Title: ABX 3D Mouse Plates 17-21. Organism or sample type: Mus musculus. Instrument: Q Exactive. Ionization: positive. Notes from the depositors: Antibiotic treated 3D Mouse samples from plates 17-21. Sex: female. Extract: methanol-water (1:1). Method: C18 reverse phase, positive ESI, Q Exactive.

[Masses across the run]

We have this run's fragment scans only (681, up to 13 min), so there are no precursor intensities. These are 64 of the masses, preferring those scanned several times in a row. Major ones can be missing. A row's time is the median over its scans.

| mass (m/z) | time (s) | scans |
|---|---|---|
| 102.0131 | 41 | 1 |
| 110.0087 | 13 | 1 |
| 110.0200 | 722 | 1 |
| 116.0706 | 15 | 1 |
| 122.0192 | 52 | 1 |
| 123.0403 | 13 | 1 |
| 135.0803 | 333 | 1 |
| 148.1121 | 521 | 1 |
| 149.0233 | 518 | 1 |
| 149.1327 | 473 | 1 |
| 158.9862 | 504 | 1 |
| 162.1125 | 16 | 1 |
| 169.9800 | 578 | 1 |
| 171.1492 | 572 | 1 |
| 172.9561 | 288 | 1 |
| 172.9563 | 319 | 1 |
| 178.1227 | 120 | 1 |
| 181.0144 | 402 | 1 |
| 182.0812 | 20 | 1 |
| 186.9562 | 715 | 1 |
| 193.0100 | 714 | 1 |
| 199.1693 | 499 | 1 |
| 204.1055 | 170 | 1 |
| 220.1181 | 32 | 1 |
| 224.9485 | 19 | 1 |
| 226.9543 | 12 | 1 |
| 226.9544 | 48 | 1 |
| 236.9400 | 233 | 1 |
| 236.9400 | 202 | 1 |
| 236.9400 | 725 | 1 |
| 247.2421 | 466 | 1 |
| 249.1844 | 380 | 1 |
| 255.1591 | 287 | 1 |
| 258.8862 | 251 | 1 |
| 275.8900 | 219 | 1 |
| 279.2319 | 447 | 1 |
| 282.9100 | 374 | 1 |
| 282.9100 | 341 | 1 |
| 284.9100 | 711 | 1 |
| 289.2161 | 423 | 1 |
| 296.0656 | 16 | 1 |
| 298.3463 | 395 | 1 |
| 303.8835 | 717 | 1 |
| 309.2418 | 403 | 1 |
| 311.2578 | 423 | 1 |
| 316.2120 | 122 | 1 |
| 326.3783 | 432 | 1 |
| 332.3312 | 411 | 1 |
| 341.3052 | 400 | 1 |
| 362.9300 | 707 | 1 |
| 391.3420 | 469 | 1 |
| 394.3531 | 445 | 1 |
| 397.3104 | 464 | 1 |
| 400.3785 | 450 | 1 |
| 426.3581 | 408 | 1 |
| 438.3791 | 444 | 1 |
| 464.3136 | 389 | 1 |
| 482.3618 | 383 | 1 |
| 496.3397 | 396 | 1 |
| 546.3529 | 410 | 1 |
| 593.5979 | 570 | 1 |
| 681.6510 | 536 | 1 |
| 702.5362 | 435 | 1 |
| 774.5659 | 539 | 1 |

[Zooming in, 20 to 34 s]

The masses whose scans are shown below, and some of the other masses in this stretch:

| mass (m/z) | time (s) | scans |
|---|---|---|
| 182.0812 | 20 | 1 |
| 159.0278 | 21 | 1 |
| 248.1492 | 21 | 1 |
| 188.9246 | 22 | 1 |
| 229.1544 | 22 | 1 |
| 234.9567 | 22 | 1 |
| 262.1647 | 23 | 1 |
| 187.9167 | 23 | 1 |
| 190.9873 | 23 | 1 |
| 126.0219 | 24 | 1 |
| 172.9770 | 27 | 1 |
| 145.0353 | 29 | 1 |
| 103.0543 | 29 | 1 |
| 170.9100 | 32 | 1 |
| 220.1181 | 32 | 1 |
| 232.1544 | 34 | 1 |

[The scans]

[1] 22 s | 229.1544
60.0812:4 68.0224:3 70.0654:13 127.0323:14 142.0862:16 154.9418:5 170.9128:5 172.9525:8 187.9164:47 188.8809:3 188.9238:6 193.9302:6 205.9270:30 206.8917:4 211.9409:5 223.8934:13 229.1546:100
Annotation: Tentative composition C11H21N2O3+. This scan alone may not settle the call.

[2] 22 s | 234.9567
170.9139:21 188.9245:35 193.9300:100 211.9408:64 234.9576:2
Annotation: Likely inorganic or metal-containing ion. (p = 0.80)

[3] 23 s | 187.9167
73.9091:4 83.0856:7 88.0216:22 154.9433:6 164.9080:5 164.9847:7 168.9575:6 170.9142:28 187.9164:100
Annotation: Likely inorganic or metal-containing ion. This scan alone may not settle the call. (p = 0.78)

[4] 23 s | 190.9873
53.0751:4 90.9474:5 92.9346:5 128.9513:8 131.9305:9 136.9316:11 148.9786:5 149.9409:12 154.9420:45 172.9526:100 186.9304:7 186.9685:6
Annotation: Likely inorganic or metal-containing ion. (p = 0.80)

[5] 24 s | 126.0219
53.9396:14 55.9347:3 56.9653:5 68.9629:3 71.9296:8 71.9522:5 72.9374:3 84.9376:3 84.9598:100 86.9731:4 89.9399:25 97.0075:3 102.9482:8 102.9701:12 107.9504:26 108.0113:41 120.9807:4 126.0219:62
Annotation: Ion formula C2H8NO3S+; adduct and structure open. Some main peaks are unassigned, so the spectrum may be mixed.

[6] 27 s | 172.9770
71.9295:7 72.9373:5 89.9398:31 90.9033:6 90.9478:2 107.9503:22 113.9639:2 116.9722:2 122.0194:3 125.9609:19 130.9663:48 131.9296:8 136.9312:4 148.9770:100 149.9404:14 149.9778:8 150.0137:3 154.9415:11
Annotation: Likely inorganic or metal-containing ion. (p = 0.80)

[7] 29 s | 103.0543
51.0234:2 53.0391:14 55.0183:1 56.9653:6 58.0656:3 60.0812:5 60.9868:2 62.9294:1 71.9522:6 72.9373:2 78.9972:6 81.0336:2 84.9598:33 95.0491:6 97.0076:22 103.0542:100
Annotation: Ion formula C8H7+; adduct and structure open. Another ion of the same compound would help confirm this.

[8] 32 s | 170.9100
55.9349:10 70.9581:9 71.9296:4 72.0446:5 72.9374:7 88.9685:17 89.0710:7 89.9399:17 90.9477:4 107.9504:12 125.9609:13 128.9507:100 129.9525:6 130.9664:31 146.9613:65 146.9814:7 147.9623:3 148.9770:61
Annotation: Likely inorganic or metal-containing ion. (p = 0.80)

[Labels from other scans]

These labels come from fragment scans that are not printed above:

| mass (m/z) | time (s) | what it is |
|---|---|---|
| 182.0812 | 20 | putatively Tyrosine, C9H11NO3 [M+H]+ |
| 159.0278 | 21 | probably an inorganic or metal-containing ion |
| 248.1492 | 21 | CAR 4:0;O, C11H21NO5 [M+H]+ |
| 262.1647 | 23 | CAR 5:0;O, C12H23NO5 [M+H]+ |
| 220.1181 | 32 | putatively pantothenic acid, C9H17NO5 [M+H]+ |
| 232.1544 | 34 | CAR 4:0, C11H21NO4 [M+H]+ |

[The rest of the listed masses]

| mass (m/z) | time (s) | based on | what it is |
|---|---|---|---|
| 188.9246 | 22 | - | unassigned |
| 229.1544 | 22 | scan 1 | tentatively C11H21N2O3+ |
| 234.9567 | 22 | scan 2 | probably an inorganic or metal-containing ion |
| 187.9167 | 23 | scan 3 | probably an inorganic or metal-containing ion |
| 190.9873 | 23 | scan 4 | probably an inorganic or metal-containing ion |
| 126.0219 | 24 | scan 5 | probably C2H8NO3S+ (the spectrum may be mixed) |
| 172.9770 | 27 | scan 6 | probably an inorganic or metal-containing ion |
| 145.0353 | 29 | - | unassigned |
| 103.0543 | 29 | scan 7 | probably C8H7+ |
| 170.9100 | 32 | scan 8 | probably an inorganic or metal-containing ion |